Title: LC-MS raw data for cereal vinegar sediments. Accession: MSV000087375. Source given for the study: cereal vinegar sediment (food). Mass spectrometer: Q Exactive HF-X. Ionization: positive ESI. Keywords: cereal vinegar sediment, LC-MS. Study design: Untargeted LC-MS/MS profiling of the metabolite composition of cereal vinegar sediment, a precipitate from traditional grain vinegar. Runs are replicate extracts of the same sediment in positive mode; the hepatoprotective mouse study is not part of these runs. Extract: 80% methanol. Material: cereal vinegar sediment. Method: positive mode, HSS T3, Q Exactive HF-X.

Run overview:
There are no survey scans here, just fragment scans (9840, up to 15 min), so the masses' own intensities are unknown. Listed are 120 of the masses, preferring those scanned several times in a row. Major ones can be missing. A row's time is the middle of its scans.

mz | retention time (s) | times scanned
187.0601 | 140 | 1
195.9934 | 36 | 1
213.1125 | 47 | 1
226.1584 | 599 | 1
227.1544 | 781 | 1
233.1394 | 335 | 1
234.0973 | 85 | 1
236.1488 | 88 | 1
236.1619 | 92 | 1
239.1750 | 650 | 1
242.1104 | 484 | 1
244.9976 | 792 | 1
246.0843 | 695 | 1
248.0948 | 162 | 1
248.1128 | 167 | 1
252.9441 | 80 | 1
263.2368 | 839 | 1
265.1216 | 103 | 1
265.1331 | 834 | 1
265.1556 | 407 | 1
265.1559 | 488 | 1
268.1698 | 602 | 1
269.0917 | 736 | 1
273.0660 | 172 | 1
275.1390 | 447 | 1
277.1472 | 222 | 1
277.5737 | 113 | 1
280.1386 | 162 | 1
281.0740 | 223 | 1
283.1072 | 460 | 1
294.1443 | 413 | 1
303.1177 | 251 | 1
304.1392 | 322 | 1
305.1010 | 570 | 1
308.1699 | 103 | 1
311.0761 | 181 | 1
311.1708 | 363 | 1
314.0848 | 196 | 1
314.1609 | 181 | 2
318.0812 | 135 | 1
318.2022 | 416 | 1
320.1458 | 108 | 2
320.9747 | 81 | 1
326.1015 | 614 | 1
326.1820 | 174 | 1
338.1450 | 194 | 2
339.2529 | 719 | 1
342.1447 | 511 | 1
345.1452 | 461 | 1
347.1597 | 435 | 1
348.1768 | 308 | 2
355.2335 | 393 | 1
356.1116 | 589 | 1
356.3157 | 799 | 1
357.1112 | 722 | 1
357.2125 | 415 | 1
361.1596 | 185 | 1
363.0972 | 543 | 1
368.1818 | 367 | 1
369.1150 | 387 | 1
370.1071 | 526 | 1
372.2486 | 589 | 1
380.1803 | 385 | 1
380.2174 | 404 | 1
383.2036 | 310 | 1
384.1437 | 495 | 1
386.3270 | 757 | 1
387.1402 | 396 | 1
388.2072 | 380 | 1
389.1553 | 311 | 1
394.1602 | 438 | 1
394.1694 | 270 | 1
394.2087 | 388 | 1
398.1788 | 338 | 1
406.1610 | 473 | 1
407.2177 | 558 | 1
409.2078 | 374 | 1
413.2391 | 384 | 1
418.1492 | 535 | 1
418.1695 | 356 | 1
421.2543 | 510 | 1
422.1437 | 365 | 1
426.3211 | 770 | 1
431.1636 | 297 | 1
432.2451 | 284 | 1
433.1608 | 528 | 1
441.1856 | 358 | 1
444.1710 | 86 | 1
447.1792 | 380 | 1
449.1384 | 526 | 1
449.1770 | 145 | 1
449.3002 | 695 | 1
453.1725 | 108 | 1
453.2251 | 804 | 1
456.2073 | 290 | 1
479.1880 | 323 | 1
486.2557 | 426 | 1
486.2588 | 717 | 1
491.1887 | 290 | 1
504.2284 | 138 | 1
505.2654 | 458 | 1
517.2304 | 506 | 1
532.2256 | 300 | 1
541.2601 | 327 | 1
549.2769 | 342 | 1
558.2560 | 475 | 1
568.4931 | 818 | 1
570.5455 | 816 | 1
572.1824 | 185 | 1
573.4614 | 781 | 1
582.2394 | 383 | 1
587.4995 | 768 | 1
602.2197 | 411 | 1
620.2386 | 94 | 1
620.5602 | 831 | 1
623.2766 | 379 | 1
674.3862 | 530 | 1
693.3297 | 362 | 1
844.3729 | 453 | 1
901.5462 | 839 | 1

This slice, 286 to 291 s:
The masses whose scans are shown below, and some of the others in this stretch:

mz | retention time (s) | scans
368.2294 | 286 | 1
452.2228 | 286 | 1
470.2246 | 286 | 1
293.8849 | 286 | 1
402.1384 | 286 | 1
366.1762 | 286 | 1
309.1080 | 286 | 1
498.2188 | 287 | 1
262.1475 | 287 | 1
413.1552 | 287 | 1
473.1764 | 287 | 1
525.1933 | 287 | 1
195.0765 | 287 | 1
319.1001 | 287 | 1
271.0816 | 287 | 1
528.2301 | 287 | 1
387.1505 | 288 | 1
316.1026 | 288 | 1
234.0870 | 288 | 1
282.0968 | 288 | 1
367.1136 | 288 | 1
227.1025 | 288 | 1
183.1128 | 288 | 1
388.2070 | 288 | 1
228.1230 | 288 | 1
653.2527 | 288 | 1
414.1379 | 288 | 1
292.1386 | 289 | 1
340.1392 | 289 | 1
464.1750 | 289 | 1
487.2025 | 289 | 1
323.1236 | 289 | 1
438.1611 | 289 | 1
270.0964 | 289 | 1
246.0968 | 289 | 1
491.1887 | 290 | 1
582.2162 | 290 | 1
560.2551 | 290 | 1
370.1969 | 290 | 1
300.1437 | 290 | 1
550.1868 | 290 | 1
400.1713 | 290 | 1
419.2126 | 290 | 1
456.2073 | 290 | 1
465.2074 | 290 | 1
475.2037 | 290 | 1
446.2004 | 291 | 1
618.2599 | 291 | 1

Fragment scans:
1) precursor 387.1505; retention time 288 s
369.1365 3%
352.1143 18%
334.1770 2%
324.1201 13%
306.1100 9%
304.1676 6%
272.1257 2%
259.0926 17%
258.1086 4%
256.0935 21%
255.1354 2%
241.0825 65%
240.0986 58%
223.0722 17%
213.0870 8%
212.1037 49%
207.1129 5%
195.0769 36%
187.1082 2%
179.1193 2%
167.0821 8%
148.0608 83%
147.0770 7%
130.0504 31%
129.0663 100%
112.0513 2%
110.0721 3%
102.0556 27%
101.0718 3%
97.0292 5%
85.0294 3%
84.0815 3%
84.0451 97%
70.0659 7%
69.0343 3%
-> Ion C15H23N4O8+, likely [M+H]+ of C15H22N4O8; structure open.
Assigned peaks: 70.0659 C4H8N+; 84.0451 C4H6NO+; 97.0292 C5H5O2+; 102.0556 C4H8NO2+; 129.0663 C5H9N2O2+; 130.0504 C5H8NO3+; 147.0770 C5H11N2O3+; 148.0608 C5H10NO4+; 167.0821 C8H11N2O2+; 195.0769 C9H11N2O3+; 207.1129 C11H15N2O2+; 212.1037 C9H14N3O3+; 223.0722 C10H11N2O4+; 240.0986 C10H14N3O4+; 241.0825 C10H13N2O5+; 256.0935 C10H14N3O5+; 306.1100 C14H16N3O5+; 324.1201 C14H18N3O6+ loss of CH5NO2

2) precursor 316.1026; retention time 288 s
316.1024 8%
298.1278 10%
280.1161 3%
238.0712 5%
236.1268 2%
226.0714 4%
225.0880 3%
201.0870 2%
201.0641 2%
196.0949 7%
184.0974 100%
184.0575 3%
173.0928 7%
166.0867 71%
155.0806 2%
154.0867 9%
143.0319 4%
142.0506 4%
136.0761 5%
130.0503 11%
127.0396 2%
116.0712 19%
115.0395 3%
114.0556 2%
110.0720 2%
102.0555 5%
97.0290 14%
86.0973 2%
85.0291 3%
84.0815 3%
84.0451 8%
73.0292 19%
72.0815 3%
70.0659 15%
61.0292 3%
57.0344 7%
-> Level 4: C13H18NO8+.
Assigned peaks: 57.0344 C3H5O+; 70.0659 C4H8N+; 73.0292 C3H5O2+; 84.0451 C4H6NO+; 97.0290 C5H5O2+; 102.0555 C4H8NO2+; 116.0712 C5H10NO2+; 130.0503 C5H8NO3+; 136.0761 C8H10NO+; 142.0506 C6H8NO3+; 154.0867 C8H12NO2+; 166.0867 C9H12NO2+; 184.0974 C9H14NO3+; 226.0714 C10H12NO5+ loss of C3H6O3; 238.0712 C11H12NO5+ loss of C2H6O3; 316.1024 C13H18NO8+ precursor

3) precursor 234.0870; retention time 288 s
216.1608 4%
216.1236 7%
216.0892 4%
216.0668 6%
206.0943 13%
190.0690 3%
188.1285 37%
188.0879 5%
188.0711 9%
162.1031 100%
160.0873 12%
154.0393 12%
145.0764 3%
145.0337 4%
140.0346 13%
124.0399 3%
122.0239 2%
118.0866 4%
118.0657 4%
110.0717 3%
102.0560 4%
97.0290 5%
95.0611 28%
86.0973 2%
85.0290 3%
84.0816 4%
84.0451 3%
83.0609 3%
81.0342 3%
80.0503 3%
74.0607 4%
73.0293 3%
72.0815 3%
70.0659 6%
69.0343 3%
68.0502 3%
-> The ion is C11H12N3O3+. This scan alone may not settle the call.
Chance of each structure for C11H11N3O3 [M+H]+: 15% O=Cc1cccn1C(Cc1cnc[nH]1)C(=O)O (in silico); 85% something else
Assigned peaks: 70.0659 C4H8N+; 95.0611 C5H7N2+; 97.0290 C5H5O2+; 102.0560 C4H8NO2+; 140.0346 C6H6NO3+ loss of C5H6N2; 160.0873 C9H10N3+ loss of C2H2O3; 162.1031 C9H12N3+ loss of C2O3; 206.0943 C10H12N3O2+ loss of CO

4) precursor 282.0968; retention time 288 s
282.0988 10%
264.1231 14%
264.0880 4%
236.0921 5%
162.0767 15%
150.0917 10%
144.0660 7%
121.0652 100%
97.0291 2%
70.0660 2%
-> The ion is C13H16NO6+.
Assigned peaks: 121.0652 C8H9O+; 144.0660 C6H10NO3+; 150.0917 C9H12NO+; 162.0767 C6H12NO4+; 236.0921 C12H14NO4+ loss of CH2O2; 282.0988 C13H16NO6+ precursor

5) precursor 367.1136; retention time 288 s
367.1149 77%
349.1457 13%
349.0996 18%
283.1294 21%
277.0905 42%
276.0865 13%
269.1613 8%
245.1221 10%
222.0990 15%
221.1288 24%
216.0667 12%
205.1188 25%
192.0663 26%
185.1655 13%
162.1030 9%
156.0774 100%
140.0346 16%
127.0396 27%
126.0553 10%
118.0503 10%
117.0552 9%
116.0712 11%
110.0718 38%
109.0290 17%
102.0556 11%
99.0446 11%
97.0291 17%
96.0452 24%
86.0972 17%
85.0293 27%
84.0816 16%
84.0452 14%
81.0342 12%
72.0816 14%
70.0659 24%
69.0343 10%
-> By mass alone: 162.1030 C9H12N3+, 156.0774 C6H10N3O2+, 140.0346 C6H6NO3+, 127.0396 C6H7O3+, 126.0553 C6H8NO2+, 118.0503 C4H8NO3+, 117.0552 C5H9O3+, 116.0712 C5H10NO2+, 110.0718 C5H8N3+, 109.0290 C6H5O2+, 102.0556 C4H8NO2+, 99.0446 C5H7O2+, 97.0291 C5H5O2+, 96.0452 C5H6NO+, 86.0972 C5H12N+, 85.0293 C4H5O2+, 84.0816 C5H10N+, 84.0452 C4H6NO+, 81.0342 C5H5O+, 72.0816 C4H10N+, 70.0659 C4H8N+, 69.0343 C4H5O+. Commonly read as 110.0718 (histidine immonium), 86.0972 (leucine or isoleucine immonium), 84.0816 (lysine or pipecolate immonium), though other structures fit. No confident formula. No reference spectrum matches.

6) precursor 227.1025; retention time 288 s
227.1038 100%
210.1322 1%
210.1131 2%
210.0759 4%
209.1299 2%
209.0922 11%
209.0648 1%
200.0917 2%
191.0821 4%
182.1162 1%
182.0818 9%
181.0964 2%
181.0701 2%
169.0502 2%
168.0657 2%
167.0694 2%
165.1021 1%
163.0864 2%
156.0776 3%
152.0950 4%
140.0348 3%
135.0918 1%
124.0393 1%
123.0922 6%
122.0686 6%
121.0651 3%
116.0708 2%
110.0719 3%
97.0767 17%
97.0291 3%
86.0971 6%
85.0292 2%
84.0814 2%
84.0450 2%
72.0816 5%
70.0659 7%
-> The ion is C10H15N2O4+.
Assigned peaks: 70.0659 C4H8N+; 72.0816 C4H10N+; 84.0450 C4H6NO+; 84.0814 C5H10N+; 85.0292 C4H5O2+; 86.0971 C5H12N+; 97.0291 C5H5O2+; 97.0767 C5H9N2+; 116.0708 C5H10NO2+; 121.0651 C8H9O+; 123.0922 C7H11N2+; 124.0393 C6H6NO2+; 135.0918 C8H11N2+ loss of C2H4O4; 140.0348 C6H6NO3+ loss of C4H9NO; 152.0950 C8H12N2O+•; 163.0864 C9H11N2O+ loss of CH2O2 + H2O; 165.1021 C9H13N2O+ loss of CH2O3; 168.0657 C8H10NO3+ loss of C2H5NO; 169.0502 C8H9O4+ loss of C2H6N2; 182.0818 C9H12NO3+ loss of CH3NO; 191.0821 C10H11N2O2+ loss of 2 H2O; 200.0917 C9H14NO4+ loss of HCN; 209.0922 C10H13N2O3+ loss of H2O; 227.1038 C10H15N2O4+ precursor

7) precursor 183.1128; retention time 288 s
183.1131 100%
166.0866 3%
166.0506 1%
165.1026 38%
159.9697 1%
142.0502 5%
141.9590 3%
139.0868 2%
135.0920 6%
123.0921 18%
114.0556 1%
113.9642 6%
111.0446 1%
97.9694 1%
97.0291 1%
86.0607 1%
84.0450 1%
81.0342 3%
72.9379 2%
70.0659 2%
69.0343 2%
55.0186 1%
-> The ion is C9H15N2O2+.
Assigned peaks: 69.0343 C4H5O+; 70.0659 C4H8N+; 81.0342 C5H5O+; 123.0921 C7H11N2+ loss of C2H4O2; 135.0920 C8H11N2+ loss of CH4O2; 139.0868 C7H11N2O+ loss of C2H4O; 165.1026 C9H13N2O+ loss of H2O; 166.0866 C9H12NO2+ loss of NH3; 183.1131 C9H15N2O2+ precursor

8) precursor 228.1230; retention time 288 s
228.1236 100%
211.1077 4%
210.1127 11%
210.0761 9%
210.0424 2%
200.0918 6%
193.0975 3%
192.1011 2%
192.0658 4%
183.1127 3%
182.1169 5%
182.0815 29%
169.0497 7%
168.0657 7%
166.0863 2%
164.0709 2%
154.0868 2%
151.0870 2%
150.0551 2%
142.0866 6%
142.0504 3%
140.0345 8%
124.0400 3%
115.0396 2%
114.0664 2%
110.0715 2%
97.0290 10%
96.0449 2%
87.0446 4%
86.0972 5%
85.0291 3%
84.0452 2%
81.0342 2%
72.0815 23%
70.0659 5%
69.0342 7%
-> The ion is C11H18NO4+.
Assigned peaks: 69.0342 C4H5O+; 70.0659 C4H8N+; 72.0815 C4H10N+; 81.0342 C5H5O+; 84.0452 C4H6NO+; 85.0291 C4H5O2+; 86.0972 C5H12N+; 87.0446 C4H7O2+; 96.0449 C5H6NO+; 97.0290 C5H5O2+; 115.0396 C5H7O3+; 124.0400 C6H6NO2+; 140.0345 C6H6NO3+ loss of C5H12O; 142.0504 C6H8NO3+ loss of C5H10O; 142.0866 C7H12NO2+ loss of C4H6O2; 150.0551 C8H8NO2+; 154.0868 C8H12NO2+ loss of C3H6O2; 164.0709 C9H10NO2+; 166.0863 C9H12NO2+ loss of C2H6O2; 168.0657 C8H10NO3+ loss of C3H8O; 169.0497 C8H9O4+ loss of C3H9N; 182.0815 C9H12NO3+ loss of C2H6O; 200.0918 C9H14NO4+ loss of C2H4; 210.1127 C11H16NO3+ loss of H2O; 228.1236 C11H18NO4+ precursor

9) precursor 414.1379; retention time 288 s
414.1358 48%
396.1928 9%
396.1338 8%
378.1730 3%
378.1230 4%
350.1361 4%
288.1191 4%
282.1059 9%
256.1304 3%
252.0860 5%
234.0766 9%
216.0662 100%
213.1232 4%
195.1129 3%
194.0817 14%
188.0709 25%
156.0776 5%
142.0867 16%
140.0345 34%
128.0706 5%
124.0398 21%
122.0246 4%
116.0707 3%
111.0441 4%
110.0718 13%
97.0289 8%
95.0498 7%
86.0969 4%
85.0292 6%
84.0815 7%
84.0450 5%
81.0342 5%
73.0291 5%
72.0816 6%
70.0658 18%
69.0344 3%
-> Best ion formula, uncertain: C16H25NNaO10+. Another ion of the same compound would help confirm this.
Assigned peaks: 70.0658 C4H8N+; 72.0816 C4H10N+; 73.0291 C3H5O2+; 81.0342 C5H5O+; 84.0450 C4H6NO+; 84.0815 C5H10N+; 85.0292 C4H5O2+; 86.0969 C5H12N+; 95.0498 C6H7O+; 97.0289 C5H5O2+; 122.0246 C6H4NO2+; 124.0398 C6H6NO2+; 128.0706 C6H10NO2+; 140.0345 C6H6NO3+; 142.0867 C7H12NO2+; 188.0709 C11H10NO2+; 194.0817 C10H12NO3+; 216.0662 C12H10NO3+; 252.0860 C10H15NNaO5+; 414.1358 C16H25NNaO10+ precursor

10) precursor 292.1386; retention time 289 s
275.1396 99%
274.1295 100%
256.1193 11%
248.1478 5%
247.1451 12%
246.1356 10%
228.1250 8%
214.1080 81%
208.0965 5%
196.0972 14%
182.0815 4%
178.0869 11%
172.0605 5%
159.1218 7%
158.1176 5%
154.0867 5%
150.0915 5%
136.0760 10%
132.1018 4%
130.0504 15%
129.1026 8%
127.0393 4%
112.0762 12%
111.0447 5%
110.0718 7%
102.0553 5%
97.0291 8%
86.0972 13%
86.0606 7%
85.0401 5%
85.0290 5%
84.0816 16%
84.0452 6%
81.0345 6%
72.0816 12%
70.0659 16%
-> Ion C12H22NO7+, likely [M+H]+ of C12H21NO7; structure open.
Assigned peaks: 70.0659 C4H8N+; 72.0816 C4H10N+; 81.0345 C5H5O+; 84.0452 C4H6NO+; 84.0816 C5H10N+; 85.0290 C4H5O2+; 86.0606 C4H8NO+; 86.0972 C5H12N+; 97.0291 C5H5O2+; 102.0553 C4H8NO2+; 111.0447 C6H7O2+; 112.0762 C6H10NO+; 127.0393 C6H7O3+; 130.0504 C5H8NO3+; 132.1018 C6H14NO2+; 136.0760 C8H10NO+; 150.0915 C9H12NO+; 154.0867 C8H12NO2+; 158.1176 C8H16NO2+; 172.0605 C7H10NO4+; 178.0869 C10H12NO2+; 182.0815 C9H12NO3+; 196.0972 C10H14NO3+; 214.1080 C10H16NO4+ loss of C2H6O3; 228.1250 C11H18NO4+ loss of CH2O2 + H2O; 246.1356 C11H20NO5+ loss of CH2O2; 256.1193 C12H18NO5+ loss of 2 H2O; 274.1295 C12H20NO6+ loss of H2O

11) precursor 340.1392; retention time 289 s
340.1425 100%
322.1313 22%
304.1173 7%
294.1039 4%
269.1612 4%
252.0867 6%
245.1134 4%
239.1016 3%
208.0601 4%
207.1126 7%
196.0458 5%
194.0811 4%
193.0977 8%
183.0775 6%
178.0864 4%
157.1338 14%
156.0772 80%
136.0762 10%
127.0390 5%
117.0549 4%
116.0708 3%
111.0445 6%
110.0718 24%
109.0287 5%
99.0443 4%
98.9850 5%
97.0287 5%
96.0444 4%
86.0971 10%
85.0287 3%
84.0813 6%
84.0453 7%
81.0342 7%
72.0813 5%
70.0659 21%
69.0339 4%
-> Best ion formula, uncertain: C16H22NO7+. This scan alone may not settle the call.

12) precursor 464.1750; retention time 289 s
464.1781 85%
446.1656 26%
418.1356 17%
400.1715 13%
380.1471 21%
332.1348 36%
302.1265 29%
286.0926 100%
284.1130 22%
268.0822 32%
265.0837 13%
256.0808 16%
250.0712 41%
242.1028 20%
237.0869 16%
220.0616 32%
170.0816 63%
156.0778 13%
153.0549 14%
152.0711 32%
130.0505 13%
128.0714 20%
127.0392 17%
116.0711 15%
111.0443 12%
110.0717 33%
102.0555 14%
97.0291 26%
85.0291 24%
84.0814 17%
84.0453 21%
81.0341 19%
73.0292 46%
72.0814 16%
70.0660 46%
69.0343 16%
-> Losses from the precursor: H2O to 446.1656, C2H6O to 418.1356, C5H8O4 to 332.1348, C6H12O6 to 284.1130. By mass alone: 170.0816 C8H12NO3+, 156.0778 C6H10N3O2+, 153.0549 C8H9O3+, 152.0711 C8H10NO2+, 130.0505 C5H8NO3+, 128.0714 C6H10NO2+, 127.0392 C6H7O3+, 116.0711 C5H10NO2+, 111.0443 C6H7O2+, 110.0717 C5H8N3+, 102.0555 C4H8NO2+, 97.0291 C5H5O2+, 85.0291 C4H5O2+, 84.0814 C5H10N+, 84.0453 C4H6NO+, 81.0341 C5H5O+, 73.0292 C3H5O2+, 72.0814 C4H10N+, 70.0660 C4H8N+, 69.0343 C4H5O+. Commonly read as 110.0717 (histidine immonium), 84.0814 (lysine or pipecolate immonium), 84.0453 (glutamate or glutamine fragment), though other structures fit. Tentative formulas, best first: C18H27N5NaO8+, score 0.16. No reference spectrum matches.

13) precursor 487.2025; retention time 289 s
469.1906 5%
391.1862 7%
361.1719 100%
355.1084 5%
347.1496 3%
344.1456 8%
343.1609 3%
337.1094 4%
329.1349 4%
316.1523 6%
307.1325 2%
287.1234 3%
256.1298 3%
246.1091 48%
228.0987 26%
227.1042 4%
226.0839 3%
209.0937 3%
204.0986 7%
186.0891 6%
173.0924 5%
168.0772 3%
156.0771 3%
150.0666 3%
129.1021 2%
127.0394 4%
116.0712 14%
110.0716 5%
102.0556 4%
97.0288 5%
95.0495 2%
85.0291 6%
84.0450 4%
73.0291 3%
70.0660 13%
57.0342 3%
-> By mass alone: 173.0924 C7H13N2O3+, 116.0712 C5H10NO2+, 85.0291 C4H5O2+. No confident formula. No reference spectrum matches.

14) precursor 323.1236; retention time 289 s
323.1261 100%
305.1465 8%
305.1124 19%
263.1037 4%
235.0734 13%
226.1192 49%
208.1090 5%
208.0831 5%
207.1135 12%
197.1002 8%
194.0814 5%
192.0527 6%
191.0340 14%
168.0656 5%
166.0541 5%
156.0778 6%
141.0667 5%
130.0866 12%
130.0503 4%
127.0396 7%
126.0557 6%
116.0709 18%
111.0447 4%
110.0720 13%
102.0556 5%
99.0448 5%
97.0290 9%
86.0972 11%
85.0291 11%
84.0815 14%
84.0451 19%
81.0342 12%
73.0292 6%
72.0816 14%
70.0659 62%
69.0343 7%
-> The ion is C15H19N2O6+. Another ion of the same compound would help confirm this.
Assigned peaks: 69.0343 C4H5O+; 70.0659 C4H8N+; 72.0816 C4H10N+; 73.0292 C3H5O2+; 81.0342 C5H5O+; 84.0451 C4H6NO+; 84.0815 C5H10N+; 85.0291 C4H5O2+; 86.0972 C5H12N+; 97.0290 C5H5O2+; 99.0448 C5H7O2+; 102.0556 C4H8NO2+; 111.0447 C6H7O2+; 116.0709 C5H10NO2+; 126.0557 C6H8NO2+; 127.0396 C6H7O3+; 130.0503 C5H8NO3+; 130.0866 C6H12NO2+; 141.0667 C6H9N2O2+; 168.0656 C8H10NO3+; 191.0340 C10H7O4+; 194.0814 C10H12NO3+; 207.1135 C11H15N2O2+; 208.0831 C7H14NO6+; 235.0734 C11H11N2O4+ loss of C4H8O2; 263.1037 C13H15N2O4+ loss of C2H4O2; 323.1261 C15H19N2O6+ precursor

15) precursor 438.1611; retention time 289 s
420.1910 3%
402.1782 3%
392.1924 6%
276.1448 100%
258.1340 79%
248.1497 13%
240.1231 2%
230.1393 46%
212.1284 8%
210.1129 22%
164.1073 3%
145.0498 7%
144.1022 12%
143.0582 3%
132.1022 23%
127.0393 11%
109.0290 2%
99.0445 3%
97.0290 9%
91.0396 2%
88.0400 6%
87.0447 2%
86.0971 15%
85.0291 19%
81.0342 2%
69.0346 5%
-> Best ion formula, uncertain: C17H28NO12+.
Assigned peaks: 69.0346 C4H5O+; 85.0291 C4H5O2+; 97.0290 C5H5O2+; 127.0393 C6H7O3+; 145.0498 C6H9O4+; 210.1129 C11H16NO3+; 212.1284 C11H18NO3+; 230.1393 C11H20NO4+; 248.1497 C11H22NO5+; 258.1340 C12H20NO5+; 276.1448 C12H22NO6+

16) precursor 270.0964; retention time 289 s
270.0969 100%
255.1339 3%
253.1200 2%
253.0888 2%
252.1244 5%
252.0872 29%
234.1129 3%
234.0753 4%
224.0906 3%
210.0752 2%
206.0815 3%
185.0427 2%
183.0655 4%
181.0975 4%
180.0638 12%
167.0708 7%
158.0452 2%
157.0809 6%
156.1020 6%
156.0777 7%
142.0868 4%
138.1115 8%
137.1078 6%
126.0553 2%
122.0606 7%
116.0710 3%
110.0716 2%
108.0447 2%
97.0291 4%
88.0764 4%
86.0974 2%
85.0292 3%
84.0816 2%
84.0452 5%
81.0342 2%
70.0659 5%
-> Best ion formula, uncertain: C12H16NO6+. Another ion of the same compound would help confirm this.
Assigned peaks: 70.0659 C4H8N+; 81.0342 C5H5O+; 84.0452 C4H6NO+; 84.0816 C5H10N+; 85.0292 C4H5O2+; 86.0974 C5H12N+; 88.0764 C4H10NO+; 97.0291 C5H5O2+; 108.0447 C6H6NO+; 116.0710 C5H10NO2+; 122.0606 C7H8NO+; 126.0553 C6H8NO2+; 142.0868 C7H12NO2+; 156.1020 C8H14NO2+; 158.0452 C6H8NO4+; 167.0708 C9H11O3+; 183.0655 C9H11O4+ loss of C3H5NO2; 206.0815 C11H12NO3+ loss of CH2O2 + H2O; 252.0872 C12H14NO5+ loss of H2O; 270.0969 C12H16NO6+ precursor

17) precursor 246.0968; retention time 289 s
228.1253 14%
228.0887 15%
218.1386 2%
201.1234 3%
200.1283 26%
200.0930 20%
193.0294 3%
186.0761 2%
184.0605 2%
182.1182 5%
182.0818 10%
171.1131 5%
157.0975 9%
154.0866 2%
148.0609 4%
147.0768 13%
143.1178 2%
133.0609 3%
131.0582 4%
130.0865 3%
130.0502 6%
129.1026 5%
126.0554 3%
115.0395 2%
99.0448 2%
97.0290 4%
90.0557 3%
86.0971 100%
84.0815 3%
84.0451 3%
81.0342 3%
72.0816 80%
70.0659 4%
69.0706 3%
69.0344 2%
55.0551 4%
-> Ion C10H16NO6+, likely [M+H]+ of C10H15NO6; structure open.
Assigned peaks: 72.0816 C4H10N+; 86.0971 C5H12N+; 130.0502 C5H8NO3+; 182.0818 C9H12NO3+ loss of CH2O2 + H2O; 200.0930 C9H14NO4+ loss of CH2O2; 228.0887 C10H14NO5+ loss of H2O

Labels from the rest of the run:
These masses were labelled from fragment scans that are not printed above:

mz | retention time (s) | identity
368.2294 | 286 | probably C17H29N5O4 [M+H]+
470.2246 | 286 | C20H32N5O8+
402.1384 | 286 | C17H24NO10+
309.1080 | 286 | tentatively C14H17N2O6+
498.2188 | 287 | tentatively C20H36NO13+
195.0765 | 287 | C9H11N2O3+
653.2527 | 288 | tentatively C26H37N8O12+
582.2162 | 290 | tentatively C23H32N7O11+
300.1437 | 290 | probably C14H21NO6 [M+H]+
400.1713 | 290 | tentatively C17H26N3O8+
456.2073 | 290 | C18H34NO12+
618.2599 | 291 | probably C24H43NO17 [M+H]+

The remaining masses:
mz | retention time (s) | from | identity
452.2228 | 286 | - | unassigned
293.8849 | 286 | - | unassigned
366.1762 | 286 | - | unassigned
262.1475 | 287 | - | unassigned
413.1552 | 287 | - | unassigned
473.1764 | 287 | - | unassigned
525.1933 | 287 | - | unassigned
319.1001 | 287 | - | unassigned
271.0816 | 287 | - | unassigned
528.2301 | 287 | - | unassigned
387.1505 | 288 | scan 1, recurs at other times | probably C15H22N4O8 [M+H]+ (perhaps background, or a peak's tail)
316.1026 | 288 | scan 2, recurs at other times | C13H18NO8+ (perhaps background, or a peak's tail)
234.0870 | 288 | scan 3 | probably C11H12N3O3+
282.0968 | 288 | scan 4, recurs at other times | C13H16NO6+ (perhaps background, or a peak's tail)
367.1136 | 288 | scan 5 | unassigned
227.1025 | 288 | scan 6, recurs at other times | C10H15N2O4+ (perhaps background, or a peak's tail)
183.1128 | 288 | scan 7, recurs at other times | C9H15N2O2+ (perhaps background, or a peak's tail)
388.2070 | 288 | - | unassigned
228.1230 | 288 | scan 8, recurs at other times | C11H18NO4+ (perhaps background, or a peak's tail)
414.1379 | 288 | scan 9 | tentatively C16H25NNaO10+
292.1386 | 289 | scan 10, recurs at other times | probably C12H21NO7 [M+H]+ (perhaps background, or a peak's tail)
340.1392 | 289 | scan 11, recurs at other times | tentatively C16H22NO7+ (perhaps background, or a peak's tail)
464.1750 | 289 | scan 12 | unassigned
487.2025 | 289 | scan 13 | unassigned
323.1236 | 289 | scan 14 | probably C15H19N2O6+
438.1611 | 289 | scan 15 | tentatively C17H28NO12+
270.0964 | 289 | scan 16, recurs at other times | tentatively C12H16NO6+ (perhaps background, or a peak's tail)
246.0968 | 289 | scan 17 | probably C10H15NO6 [M+H]+
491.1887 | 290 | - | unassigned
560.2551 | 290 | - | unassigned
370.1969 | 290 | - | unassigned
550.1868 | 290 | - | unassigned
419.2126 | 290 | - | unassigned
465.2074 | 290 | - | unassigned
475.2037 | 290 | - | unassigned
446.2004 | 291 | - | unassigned